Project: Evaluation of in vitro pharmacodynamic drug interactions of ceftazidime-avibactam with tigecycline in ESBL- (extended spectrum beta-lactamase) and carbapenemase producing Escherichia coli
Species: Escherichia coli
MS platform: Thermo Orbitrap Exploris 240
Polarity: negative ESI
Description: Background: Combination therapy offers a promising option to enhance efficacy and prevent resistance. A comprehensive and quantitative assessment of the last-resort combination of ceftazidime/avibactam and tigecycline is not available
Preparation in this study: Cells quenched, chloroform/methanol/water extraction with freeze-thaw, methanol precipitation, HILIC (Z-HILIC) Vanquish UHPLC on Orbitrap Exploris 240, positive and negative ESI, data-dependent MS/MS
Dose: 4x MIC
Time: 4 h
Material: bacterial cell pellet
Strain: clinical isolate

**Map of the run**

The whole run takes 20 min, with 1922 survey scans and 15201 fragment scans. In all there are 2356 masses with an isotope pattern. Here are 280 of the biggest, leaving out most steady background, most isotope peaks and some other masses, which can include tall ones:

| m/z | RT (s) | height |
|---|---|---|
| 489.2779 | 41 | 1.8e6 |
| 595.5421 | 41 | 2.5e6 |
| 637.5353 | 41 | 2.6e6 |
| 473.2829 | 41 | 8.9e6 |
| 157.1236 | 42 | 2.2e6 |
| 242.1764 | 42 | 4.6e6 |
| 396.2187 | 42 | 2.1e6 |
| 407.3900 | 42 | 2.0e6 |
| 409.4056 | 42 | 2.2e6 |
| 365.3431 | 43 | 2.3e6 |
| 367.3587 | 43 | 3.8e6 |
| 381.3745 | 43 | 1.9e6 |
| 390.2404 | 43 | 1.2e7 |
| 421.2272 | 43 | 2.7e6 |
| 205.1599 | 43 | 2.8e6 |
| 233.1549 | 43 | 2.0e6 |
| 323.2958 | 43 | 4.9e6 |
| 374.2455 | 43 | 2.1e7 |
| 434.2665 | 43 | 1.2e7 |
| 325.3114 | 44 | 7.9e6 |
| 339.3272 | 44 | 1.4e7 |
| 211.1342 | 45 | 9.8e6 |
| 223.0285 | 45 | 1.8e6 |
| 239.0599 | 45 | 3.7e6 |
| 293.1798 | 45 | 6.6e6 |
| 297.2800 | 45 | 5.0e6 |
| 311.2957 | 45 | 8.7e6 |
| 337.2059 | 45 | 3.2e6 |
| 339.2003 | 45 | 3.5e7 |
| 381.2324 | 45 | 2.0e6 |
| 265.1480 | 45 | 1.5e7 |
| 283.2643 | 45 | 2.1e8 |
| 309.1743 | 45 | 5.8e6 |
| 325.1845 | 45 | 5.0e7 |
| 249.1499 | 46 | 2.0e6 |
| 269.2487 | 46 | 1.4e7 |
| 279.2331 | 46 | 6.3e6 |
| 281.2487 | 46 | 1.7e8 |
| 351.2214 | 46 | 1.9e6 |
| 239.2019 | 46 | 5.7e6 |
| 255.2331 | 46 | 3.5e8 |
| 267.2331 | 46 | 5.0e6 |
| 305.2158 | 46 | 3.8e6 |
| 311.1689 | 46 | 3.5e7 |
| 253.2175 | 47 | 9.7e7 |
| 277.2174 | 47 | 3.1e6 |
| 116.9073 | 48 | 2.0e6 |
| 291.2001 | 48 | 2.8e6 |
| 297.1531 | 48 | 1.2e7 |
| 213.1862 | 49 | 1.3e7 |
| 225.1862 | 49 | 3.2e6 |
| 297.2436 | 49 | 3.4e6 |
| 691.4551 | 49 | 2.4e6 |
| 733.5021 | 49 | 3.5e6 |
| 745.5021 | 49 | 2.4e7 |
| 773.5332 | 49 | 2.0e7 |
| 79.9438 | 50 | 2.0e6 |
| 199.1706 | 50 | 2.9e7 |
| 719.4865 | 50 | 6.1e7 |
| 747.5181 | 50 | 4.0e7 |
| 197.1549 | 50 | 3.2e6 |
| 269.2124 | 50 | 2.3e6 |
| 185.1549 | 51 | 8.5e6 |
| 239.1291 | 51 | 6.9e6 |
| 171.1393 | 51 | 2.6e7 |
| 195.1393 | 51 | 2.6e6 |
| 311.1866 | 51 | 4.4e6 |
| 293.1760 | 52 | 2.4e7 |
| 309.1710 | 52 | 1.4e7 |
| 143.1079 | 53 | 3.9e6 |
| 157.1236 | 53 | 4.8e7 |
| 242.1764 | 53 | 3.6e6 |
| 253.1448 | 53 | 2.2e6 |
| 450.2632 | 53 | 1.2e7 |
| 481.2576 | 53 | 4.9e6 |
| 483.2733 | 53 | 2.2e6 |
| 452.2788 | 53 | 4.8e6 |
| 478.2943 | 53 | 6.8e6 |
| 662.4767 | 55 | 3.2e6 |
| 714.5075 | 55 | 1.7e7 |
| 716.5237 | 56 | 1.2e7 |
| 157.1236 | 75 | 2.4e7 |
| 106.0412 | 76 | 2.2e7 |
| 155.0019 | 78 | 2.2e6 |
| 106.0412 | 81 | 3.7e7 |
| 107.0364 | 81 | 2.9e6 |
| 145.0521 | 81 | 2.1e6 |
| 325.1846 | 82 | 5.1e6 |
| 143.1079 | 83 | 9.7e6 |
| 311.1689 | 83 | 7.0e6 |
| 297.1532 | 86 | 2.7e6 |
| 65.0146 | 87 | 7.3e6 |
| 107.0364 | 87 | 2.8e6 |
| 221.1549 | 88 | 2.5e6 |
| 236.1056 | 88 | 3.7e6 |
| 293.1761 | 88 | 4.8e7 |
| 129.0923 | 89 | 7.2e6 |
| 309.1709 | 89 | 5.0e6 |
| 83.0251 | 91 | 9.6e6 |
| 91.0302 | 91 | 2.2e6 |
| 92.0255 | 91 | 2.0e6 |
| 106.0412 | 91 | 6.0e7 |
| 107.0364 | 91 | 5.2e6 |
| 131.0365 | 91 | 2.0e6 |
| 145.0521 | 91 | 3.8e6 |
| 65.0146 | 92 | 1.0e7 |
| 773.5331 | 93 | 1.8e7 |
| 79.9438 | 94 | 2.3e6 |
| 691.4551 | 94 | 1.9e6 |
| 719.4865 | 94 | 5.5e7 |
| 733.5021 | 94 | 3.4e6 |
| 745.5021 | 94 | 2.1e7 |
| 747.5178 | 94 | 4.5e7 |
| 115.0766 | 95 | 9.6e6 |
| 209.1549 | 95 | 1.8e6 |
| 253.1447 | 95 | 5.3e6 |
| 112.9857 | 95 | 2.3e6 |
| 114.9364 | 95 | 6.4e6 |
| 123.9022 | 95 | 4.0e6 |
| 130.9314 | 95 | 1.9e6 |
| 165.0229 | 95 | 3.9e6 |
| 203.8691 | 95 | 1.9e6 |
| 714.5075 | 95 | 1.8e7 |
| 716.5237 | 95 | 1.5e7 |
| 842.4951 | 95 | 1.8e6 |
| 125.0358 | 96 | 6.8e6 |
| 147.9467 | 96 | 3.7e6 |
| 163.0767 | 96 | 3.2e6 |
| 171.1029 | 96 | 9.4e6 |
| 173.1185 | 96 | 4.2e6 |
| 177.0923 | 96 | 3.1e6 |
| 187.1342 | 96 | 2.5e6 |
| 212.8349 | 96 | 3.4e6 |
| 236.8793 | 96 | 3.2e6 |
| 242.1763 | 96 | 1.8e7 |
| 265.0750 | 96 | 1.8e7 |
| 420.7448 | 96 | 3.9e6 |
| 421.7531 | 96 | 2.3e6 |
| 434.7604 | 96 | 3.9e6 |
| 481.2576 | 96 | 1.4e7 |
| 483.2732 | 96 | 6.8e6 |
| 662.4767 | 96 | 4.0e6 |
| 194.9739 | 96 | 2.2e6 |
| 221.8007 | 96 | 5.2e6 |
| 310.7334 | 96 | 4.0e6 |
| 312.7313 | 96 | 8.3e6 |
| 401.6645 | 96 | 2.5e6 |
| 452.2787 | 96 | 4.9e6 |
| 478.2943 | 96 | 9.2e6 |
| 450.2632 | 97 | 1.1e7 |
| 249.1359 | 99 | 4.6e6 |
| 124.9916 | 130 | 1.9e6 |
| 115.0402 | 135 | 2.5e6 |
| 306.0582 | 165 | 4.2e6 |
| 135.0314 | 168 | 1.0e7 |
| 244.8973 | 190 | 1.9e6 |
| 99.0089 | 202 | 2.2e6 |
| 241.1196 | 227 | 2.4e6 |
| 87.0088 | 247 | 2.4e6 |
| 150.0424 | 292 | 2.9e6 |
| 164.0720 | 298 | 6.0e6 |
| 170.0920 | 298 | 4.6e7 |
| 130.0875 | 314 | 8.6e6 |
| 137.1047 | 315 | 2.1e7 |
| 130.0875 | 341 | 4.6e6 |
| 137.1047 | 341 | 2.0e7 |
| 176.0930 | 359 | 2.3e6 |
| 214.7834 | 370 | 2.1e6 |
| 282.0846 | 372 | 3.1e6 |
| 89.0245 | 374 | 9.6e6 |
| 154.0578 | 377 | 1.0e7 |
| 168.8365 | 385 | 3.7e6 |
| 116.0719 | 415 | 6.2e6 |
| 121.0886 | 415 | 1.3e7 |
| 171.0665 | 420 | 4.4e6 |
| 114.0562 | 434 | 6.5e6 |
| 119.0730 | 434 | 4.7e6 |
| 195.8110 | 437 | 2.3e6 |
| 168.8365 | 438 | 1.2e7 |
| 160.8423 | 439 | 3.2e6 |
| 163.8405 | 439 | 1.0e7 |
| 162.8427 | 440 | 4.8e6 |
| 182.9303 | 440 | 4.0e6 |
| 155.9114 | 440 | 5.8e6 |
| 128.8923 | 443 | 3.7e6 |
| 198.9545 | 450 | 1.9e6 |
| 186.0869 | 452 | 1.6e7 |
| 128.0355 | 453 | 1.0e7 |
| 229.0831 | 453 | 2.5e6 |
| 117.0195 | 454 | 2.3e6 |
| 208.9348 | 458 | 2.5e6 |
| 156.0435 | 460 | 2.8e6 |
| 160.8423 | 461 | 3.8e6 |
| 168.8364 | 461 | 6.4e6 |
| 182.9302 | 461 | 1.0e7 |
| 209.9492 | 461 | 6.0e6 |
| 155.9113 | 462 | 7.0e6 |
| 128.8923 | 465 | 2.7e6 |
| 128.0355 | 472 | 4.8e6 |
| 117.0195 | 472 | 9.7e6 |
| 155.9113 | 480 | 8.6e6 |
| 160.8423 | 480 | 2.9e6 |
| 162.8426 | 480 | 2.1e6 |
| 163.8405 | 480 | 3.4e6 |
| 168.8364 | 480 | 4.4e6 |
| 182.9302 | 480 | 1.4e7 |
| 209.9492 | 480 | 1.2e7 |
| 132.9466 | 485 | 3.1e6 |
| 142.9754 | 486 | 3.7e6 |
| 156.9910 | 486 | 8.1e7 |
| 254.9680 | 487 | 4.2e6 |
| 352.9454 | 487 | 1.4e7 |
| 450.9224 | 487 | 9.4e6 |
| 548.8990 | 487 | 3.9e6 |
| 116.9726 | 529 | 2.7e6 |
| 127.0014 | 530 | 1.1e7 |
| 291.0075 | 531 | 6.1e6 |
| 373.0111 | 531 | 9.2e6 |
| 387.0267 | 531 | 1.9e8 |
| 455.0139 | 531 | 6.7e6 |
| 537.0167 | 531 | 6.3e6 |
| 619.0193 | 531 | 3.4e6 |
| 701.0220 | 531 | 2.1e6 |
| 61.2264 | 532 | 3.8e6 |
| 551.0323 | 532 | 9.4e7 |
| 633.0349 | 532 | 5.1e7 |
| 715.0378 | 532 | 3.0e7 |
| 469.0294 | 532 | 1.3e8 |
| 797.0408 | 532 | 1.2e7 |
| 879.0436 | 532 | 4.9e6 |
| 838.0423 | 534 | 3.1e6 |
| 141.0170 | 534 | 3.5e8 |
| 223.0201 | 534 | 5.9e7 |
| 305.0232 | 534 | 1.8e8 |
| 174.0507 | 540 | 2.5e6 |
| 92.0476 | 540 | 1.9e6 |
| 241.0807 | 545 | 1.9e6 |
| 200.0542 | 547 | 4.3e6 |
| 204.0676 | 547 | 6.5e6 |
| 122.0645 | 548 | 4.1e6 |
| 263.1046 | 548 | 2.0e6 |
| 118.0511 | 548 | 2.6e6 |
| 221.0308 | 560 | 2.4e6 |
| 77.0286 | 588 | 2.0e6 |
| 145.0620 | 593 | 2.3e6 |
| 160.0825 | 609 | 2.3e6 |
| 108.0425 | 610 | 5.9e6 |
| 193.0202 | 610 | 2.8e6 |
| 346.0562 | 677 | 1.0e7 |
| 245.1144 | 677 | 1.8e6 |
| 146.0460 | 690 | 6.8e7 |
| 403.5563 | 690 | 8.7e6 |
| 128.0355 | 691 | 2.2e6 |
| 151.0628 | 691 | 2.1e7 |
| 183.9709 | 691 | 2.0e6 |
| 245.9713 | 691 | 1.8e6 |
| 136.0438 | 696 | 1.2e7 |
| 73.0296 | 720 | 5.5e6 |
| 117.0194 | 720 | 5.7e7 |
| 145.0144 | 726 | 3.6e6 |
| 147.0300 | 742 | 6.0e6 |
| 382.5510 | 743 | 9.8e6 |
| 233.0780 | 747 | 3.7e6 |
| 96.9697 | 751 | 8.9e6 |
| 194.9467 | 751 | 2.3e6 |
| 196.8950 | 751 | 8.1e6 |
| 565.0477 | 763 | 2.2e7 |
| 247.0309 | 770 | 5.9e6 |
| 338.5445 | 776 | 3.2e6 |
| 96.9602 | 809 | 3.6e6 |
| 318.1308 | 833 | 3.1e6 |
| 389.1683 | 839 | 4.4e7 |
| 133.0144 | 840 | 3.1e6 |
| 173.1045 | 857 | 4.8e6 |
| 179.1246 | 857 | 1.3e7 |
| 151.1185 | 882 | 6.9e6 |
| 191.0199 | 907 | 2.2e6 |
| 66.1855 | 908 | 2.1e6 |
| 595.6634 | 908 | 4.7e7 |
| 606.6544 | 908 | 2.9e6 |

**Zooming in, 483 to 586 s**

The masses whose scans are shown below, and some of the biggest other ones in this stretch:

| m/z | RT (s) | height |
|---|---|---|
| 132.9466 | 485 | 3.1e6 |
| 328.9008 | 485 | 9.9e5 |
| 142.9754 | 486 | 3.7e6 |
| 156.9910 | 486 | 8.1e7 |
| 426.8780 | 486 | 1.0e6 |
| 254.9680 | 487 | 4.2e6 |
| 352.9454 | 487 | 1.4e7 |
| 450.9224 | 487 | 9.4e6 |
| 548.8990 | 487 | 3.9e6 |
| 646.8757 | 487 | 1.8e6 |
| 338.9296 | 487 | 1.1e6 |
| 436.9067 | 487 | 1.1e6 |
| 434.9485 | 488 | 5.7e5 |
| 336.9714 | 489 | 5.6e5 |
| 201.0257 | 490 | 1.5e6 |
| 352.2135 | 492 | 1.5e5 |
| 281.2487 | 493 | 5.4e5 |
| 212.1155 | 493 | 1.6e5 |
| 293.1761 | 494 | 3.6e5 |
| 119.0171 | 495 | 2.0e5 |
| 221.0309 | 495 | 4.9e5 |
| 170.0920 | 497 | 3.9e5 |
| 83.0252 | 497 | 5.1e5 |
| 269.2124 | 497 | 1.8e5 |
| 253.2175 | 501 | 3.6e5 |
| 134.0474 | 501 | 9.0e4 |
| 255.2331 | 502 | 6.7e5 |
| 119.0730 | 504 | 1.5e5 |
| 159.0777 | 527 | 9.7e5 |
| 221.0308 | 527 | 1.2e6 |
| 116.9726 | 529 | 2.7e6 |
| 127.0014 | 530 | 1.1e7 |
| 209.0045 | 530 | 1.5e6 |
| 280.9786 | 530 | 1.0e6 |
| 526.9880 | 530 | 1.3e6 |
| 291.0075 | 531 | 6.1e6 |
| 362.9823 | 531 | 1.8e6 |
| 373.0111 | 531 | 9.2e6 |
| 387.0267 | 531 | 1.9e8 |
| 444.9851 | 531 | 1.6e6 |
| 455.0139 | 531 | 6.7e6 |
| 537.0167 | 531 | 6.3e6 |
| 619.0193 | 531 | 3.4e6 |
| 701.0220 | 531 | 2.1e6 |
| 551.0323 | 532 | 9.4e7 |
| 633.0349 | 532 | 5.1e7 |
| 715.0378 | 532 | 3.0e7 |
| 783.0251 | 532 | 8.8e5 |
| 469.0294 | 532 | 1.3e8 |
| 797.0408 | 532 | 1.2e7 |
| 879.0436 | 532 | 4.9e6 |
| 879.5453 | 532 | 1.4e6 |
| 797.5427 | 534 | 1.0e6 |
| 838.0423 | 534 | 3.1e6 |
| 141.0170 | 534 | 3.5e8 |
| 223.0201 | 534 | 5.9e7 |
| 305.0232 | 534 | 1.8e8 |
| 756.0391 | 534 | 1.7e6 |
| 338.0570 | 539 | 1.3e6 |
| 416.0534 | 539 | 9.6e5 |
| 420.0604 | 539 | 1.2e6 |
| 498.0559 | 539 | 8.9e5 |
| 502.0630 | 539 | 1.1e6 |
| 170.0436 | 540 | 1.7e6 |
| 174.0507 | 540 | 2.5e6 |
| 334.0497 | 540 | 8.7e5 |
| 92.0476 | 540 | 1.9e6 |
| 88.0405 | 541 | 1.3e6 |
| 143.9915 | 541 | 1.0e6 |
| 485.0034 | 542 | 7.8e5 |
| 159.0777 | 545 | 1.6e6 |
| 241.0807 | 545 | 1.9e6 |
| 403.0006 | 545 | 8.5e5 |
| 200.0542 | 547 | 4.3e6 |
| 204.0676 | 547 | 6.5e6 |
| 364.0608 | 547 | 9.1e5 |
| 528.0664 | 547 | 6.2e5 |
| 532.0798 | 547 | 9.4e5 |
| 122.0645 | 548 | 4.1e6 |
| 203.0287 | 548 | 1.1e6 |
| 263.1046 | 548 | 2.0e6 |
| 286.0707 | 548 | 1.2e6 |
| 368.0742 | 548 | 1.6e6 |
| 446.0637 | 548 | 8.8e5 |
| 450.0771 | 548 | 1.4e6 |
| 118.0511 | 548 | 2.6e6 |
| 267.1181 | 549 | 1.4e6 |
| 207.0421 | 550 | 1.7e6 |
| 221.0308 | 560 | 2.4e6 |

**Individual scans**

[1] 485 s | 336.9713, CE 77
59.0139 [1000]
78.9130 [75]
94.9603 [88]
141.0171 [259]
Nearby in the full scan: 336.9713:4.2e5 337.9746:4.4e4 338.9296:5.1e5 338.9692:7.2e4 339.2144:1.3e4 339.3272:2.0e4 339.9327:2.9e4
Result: Reads as salt cluster ion (C8H12O8NaK2-). This scan alone may not settle the call. (p = 0.77)

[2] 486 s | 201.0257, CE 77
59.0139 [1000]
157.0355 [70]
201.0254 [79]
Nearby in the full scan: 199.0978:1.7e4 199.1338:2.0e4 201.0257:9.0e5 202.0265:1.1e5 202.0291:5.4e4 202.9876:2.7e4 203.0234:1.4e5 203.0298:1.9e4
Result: Ranked ion formulas (unconfirmed): C5H13O4S2-, score 0.12.

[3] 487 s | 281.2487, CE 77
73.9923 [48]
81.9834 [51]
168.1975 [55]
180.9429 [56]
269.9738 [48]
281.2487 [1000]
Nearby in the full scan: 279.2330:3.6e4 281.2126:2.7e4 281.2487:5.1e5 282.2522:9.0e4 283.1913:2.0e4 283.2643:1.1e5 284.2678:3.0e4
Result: The ion is C18H33O2-.

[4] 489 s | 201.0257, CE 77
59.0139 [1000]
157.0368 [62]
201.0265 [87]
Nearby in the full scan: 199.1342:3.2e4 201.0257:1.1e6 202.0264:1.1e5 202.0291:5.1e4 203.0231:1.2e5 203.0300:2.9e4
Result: Ranked ion formulas (unconfirmed): C5H13O4S2-, score 0.16.

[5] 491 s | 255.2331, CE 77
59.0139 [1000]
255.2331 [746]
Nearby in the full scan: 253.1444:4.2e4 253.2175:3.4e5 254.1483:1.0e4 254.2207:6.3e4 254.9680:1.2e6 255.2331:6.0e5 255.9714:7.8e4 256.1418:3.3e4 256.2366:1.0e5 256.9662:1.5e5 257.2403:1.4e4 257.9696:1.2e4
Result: Likely formula C16H32O2 ([M-H]-, ion C16H31O2-). (p = 0.70) The spectrum may be mixed.
Ranked candidates for C16H32O2 [M-H]-:
- tetradecan-2-yl acetate, CCCCCCCCCCCCC(C)OC(C)=O (14%)
- tetradecan-7-yl acetate, CCCCCCCC(CCCCCC)OC(C)=O (10%)
- tetradecan-6-yl acetate, CCCCCCCCC(CCCCC)OC(C)=O (7%)
- tetradecan-4-yl acetate, CCCCCCCCCCC(CCC)OC(C)=O (5%)
- tetradecan-5-yl acetate, CCCCCCCCCC(CCCC)OC(C)=O (3%)
- none of these (61%)

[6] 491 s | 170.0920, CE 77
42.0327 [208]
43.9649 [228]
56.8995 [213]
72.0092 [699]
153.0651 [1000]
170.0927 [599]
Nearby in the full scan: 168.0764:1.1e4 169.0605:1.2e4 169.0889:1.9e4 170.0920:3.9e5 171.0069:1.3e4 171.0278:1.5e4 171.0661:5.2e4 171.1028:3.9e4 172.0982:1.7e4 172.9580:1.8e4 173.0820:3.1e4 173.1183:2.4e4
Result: Losses from the precursor: NH3 to 153.0651.

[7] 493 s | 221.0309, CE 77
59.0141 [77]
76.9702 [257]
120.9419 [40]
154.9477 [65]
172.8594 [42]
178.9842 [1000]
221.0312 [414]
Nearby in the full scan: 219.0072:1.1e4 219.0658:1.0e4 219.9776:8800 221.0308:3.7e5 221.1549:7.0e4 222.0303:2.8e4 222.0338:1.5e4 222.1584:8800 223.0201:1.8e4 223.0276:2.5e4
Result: Reads as inorganic or metal-containing ion. (p = 0.80)

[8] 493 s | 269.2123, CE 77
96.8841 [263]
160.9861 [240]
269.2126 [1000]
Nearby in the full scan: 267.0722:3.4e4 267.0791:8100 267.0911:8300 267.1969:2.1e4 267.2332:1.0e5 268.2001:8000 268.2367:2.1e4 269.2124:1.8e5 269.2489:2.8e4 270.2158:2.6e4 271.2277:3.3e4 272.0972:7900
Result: Best ion formula, uncertain: C16H29O3-. This scan alone may not settle the call.

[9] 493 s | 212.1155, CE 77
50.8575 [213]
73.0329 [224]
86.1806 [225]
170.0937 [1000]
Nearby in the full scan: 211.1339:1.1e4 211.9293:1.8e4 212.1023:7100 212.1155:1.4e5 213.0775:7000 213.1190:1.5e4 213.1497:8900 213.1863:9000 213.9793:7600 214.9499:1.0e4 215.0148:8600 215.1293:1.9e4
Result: Likely formula C8H15N5O2 ([M-H]-, ion C8H14N5O2-). This scan alone may not settle the call. (p = 0.82)

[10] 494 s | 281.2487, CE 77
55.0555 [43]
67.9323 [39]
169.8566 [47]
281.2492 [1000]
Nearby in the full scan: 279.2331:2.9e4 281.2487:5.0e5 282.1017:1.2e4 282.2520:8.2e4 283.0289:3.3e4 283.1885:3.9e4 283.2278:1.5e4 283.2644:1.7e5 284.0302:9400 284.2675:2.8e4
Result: The ion is C18H33O2-.

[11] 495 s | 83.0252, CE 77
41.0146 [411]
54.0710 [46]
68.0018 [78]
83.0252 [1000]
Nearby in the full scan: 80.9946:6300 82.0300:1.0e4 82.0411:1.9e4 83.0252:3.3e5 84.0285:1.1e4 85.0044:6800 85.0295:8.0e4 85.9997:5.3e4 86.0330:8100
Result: Losses from the precursor: C2H2O to 41.0146. Likely formula C3H4N2O ([M-H]-, ion C3H3N2O-). (p = 0.78).
Ranked candidates for C3H4N2O [M-H]-:
- 1,3-Dihydroimidazol-2-one, O=c1[nH]cc[nH]1 (28%)
- Cyanoacetamide, N#CCC(N)=O (4%)
- none of these (68%)

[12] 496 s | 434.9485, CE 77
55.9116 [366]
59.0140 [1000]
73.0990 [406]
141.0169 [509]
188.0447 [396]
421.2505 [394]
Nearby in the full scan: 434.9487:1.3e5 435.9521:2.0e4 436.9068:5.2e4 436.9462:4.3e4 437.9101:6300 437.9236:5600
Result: Reads as salt cluster ion (C8H15O12PNaK2-). This scan alone may not settle the call. (p = 0.86)

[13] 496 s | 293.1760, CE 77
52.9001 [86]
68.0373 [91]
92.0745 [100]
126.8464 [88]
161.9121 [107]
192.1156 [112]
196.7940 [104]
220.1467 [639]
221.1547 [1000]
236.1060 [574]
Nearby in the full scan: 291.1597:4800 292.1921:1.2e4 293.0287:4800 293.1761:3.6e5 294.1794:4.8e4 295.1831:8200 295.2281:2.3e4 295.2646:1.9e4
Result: Ranked ion formulas (unconfirmed): C17H25O4-, score 0.89. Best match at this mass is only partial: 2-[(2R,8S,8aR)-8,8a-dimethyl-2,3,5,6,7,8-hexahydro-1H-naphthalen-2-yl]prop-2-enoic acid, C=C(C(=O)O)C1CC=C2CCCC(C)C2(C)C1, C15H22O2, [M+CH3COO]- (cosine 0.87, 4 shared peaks).

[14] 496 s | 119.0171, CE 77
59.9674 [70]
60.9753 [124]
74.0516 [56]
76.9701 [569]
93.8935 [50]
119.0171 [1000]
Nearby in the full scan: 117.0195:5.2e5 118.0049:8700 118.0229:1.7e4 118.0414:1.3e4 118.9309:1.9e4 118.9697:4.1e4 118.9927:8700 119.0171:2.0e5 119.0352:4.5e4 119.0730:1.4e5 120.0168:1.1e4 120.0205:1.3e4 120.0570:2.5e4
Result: Losses from the precursor: C3H6 to 76.9701. Best ion formula, uncertain: C4H7O2S-. (p = 0.51) Likely class: Sulfonyls. The spectrum may be mixed.

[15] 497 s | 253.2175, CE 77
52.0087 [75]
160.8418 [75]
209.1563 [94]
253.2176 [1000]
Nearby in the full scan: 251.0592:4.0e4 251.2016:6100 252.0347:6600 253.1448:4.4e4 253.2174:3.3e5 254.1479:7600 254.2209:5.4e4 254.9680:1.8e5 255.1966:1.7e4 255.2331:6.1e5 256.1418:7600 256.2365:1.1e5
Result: Likely formula C16H30O2 ([M-H]-, ion C16H29O2-).

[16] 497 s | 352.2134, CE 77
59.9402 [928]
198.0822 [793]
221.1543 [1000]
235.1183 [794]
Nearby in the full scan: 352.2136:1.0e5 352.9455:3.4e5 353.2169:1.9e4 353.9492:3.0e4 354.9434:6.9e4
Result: Best ion formula, uncertain: C19H30NO5-. Some main peaks are unassigned, so the spectrum may be mixed.

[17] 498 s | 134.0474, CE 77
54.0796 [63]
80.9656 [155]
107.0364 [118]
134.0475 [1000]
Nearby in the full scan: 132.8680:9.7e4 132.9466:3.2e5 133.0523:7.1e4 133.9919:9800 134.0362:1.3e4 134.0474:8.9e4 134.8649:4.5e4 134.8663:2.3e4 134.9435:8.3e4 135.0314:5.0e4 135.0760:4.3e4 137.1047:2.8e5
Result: Losses from the precursor: HCN to 107.0364. The ion is C5H4N5-.

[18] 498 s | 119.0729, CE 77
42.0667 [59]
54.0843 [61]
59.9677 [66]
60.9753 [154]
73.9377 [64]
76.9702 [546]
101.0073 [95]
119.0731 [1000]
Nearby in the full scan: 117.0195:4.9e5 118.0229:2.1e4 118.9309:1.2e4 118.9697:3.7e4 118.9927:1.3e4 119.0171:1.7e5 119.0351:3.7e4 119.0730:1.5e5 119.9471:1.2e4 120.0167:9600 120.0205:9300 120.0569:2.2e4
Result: Reads as inorganic or metal-containing ion. (p = 0.80) The spectrum may be mixed.

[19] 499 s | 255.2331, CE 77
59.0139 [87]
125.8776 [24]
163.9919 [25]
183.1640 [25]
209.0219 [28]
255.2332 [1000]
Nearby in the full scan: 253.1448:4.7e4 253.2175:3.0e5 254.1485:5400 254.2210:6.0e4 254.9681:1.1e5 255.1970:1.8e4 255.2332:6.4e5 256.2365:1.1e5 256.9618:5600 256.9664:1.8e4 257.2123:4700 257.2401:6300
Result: The ion is C16H31O2-.

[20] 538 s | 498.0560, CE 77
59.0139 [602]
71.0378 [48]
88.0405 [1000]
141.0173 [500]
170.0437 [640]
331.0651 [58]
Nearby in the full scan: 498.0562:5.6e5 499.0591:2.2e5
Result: Unassigned.

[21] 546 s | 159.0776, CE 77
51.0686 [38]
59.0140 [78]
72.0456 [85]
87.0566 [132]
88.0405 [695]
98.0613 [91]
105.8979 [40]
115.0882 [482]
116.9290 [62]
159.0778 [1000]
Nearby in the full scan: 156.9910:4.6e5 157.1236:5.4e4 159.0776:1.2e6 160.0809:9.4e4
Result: C6H12N2O3, seen as [M-H]-. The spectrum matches alanyl-L-alanine, CC(N)C(=O)NC(C)C(=O)O (MSI level 2). Compound class: Carboxylic acids and derivatives.

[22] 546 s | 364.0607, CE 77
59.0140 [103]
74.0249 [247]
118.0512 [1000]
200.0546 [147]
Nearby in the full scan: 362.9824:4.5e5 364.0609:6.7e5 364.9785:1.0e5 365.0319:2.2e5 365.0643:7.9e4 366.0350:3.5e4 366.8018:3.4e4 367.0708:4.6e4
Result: Ranked ion formulas (unconfirmed): C15H14N3O6S-, score 0.34.

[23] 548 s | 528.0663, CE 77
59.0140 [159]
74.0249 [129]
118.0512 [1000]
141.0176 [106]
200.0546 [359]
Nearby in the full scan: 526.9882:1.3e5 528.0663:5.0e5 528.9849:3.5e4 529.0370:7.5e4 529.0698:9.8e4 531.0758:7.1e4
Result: No confident match or formula.

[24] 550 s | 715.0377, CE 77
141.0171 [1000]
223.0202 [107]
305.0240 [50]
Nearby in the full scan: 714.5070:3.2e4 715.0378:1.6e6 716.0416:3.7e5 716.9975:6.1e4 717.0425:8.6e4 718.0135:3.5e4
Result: Reads as salt cluster ion (C18H27O18Na8-). (p = 0.65)

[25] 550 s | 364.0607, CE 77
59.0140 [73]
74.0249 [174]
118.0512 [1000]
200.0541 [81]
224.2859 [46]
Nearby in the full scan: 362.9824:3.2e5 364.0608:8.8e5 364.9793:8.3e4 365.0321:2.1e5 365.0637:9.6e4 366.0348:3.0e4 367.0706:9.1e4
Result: Ranked ion formulas (unconfirmed): C15H14N3O6S-, score 0.27.

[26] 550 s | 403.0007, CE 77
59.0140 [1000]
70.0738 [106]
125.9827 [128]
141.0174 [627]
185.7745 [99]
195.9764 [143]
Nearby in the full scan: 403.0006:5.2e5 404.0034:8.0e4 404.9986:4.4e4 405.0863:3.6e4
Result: Reads as salt cluster ion (C8H15O12PNa3-). This scan alone may not settle the call. (p = 0.92)

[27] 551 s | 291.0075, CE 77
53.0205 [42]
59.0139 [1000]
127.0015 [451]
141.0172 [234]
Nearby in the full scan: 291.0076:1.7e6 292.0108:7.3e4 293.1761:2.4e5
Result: The ion is C7H14Cl2N2O4P-. This scan alone may not settle the call.

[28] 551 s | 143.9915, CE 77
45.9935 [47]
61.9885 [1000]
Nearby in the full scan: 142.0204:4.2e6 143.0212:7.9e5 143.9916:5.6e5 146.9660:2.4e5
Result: Reads as salt cluster ion (C2H3NO5Na-). (p = 0.97)

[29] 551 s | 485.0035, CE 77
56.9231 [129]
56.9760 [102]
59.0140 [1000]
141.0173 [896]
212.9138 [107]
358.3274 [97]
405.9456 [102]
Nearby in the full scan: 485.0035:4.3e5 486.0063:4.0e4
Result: Reads as salt cluster ion (C12H18O12Na4K-). This scan alone may not settle the call. (p = 0.80)

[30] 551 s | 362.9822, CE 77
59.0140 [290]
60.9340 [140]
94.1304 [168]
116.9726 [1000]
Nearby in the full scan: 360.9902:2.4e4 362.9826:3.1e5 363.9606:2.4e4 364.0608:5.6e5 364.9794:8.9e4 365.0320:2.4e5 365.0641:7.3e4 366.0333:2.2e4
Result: Reads as salt cluster ion (C8H12O8ClNa4-). (p = 0.95)

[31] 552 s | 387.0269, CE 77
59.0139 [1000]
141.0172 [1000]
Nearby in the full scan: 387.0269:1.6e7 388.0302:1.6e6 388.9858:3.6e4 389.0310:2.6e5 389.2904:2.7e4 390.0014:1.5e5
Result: Reads as salt cluster ion (C10H15O10Na4-). (p = 0.86)

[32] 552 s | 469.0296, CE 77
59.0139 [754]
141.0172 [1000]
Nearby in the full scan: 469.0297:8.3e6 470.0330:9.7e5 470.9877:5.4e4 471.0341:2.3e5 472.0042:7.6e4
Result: Reads as salt cluster ion (C12H18O12Na5-). (p = 0.92)

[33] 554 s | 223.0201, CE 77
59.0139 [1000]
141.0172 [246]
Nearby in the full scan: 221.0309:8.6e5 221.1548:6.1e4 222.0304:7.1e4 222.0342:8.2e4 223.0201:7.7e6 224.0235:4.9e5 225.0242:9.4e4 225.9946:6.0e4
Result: Reads as salt cluster ion (C6H9O6Na2-). (p = 0.97)

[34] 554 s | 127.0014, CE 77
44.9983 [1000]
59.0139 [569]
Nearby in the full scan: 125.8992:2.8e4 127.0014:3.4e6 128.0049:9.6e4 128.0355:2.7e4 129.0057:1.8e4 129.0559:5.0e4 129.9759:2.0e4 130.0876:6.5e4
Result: Reads as salt cluster ion (C3H4O4Na-). (p = 0.97)

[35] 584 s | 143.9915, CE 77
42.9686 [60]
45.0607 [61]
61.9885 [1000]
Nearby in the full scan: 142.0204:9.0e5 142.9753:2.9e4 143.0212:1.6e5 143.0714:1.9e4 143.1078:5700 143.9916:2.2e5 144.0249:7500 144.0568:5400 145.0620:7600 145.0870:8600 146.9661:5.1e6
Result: Reads as salt cluster ion (C2H3NO5Na-). This scan alone may not settle the call. (p = 0.95)

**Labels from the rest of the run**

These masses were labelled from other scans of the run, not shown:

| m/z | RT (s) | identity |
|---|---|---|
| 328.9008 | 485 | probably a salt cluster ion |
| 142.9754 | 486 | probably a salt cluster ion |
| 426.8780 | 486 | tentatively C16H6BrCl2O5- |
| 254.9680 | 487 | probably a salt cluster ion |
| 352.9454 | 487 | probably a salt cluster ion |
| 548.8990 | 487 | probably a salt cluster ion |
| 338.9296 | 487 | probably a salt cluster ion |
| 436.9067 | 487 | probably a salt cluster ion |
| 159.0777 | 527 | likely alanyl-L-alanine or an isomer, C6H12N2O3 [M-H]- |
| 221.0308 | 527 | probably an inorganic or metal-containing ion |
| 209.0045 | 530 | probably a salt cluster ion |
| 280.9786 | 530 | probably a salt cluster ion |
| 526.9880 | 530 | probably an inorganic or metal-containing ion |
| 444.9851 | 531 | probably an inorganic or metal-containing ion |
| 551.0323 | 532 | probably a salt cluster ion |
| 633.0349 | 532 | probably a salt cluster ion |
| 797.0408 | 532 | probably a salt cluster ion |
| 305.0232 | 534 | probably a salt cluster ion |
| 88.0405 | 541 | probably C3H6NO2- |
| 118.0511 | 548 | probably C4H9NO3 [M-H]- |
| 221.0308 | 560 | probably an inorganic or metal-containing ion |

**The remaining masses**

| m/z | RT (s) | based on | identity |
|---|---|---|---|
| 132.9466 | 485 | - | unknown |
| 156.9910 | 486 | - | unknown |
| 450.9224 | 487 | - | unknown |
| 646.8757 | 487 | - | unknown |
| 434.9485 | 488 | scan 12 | probably a salt cluster ion |
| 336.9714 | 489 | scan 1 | probably a salt cluster ion |
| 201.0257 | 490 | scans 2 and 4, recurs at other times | unknown (perhaps background, or a peak's tail) |
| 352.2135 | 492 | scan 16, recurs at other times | tentatively C19H30NO5- (the spectrum may be mixed) (perhaps background, or a peak's tail) |
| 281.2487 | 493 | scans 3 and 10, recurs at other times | probably C18H33O2- (perhaps background, or a peak's tail) |
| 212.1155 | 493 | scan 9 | probably C8H15N5O2 [M-H]- |
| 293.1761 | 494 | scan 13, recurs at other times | unknown (perhaps background, or a peak's tail) |
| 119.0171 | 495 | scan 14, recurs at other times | tentatively C4H7O2S- (the spectrum may be mixed) (perhaps background, or a peak's tail) |
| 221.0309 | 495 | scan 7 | probably an inorganic or metal-containing ion |
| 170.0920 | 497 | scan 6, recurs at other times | unknown (perhaps background, or a peak's tail) |
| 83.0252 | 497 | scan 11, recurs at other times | probably C3H4N2O [M-H]- (perhaps background, or a peak's tail) |
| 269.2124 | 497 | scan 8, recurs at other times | tentatively C16H29O3- (perhaps background, or a peak's tail) |
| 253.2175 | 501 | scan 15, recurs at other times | probably C16H30O2 [M-H]- (perhaps background, or a peak's tail) |
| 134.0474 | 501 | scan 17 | probably C5H4N5- |
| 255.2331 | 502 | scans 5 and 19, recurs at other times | probably C16H32O2 [M-H]- (the spectrum may be mixed) (perhaps background, or a peak's tail) |
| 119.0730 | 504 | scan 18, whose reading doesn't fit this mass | unknown |
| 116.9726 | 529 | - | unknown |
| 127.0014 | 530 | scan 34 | probably a salt cluster ion |
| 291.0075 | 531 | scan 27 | probably C7H14Cl2N2O4P- |
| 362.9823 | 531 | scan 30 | probably a salt cluster ion |
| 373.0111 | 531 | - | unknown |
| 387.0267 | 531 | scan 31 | probably a salt cluster ion |
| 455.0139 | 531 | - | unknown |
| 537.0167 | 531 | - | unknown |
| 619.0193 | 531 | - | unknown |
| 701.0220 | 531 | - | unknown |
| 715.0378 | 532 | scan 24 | probably a salt cluster ion |
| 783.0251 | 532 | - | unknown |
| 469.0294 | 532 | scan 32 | probably a salt cluster ion |
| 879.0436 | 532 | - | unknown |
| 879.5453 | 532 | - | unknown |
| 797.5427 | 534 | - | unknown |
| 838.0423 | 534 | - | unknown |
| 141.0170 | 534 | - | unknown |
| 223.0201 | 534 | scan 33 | probably a salt cluster ion |
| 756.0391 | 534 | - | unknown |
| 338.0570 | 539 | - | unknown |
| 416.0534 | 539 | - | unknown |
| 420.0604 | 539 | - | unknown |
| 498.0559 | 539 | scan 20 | unknown |
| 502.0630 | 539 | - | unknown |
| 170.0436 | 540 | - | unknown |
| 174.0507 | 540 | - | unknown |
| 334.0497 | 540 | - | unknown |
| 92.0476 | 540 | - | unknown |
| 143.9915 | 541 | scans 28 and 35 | probably a salt cluster ion |
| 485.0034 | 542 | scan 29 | probably a salt cluster ion |
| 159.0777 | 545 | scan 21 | putatively alanyl-L-alanine, C6H12N2O3 [M-H]- |
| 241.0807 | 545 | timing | probably [M-H+CH3COONa]- of the molecule that gives 159.0777 (putatively alanyl-L-alanine) |
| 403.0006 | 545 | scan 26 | probably a salt cluster ion |
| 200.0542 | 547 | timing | probably [M-H+CH3COONa]- of the molecule that gives 118.0511 (C4H9NO3) |
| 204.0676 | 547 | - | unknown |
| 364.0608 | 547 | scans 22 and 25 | unknown |
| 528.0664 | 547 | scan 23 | unknown |
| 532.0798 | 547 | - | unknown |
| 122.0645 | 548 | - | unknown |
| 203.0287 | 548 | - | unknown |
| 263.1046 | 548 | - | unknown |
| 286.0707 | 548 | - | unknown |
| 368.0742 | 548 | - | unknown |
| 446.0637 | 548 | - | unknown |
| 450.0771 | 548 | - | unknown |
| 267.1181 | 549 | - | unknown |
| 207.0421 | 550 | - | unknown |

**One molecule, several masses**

- At 545 s, 2 masses probably come from one molecule, putatively alanyl-L-alanine (C6H12N2O3): 159.0777 [M-H]- and 241.0807 [M-H+CH3COONa]-.
- At 548 s, 2 masses probably come from one molecule, C4H9NO3: 118.0511 [M-H]- and 200.0542 [M-H+CH3COONa]-.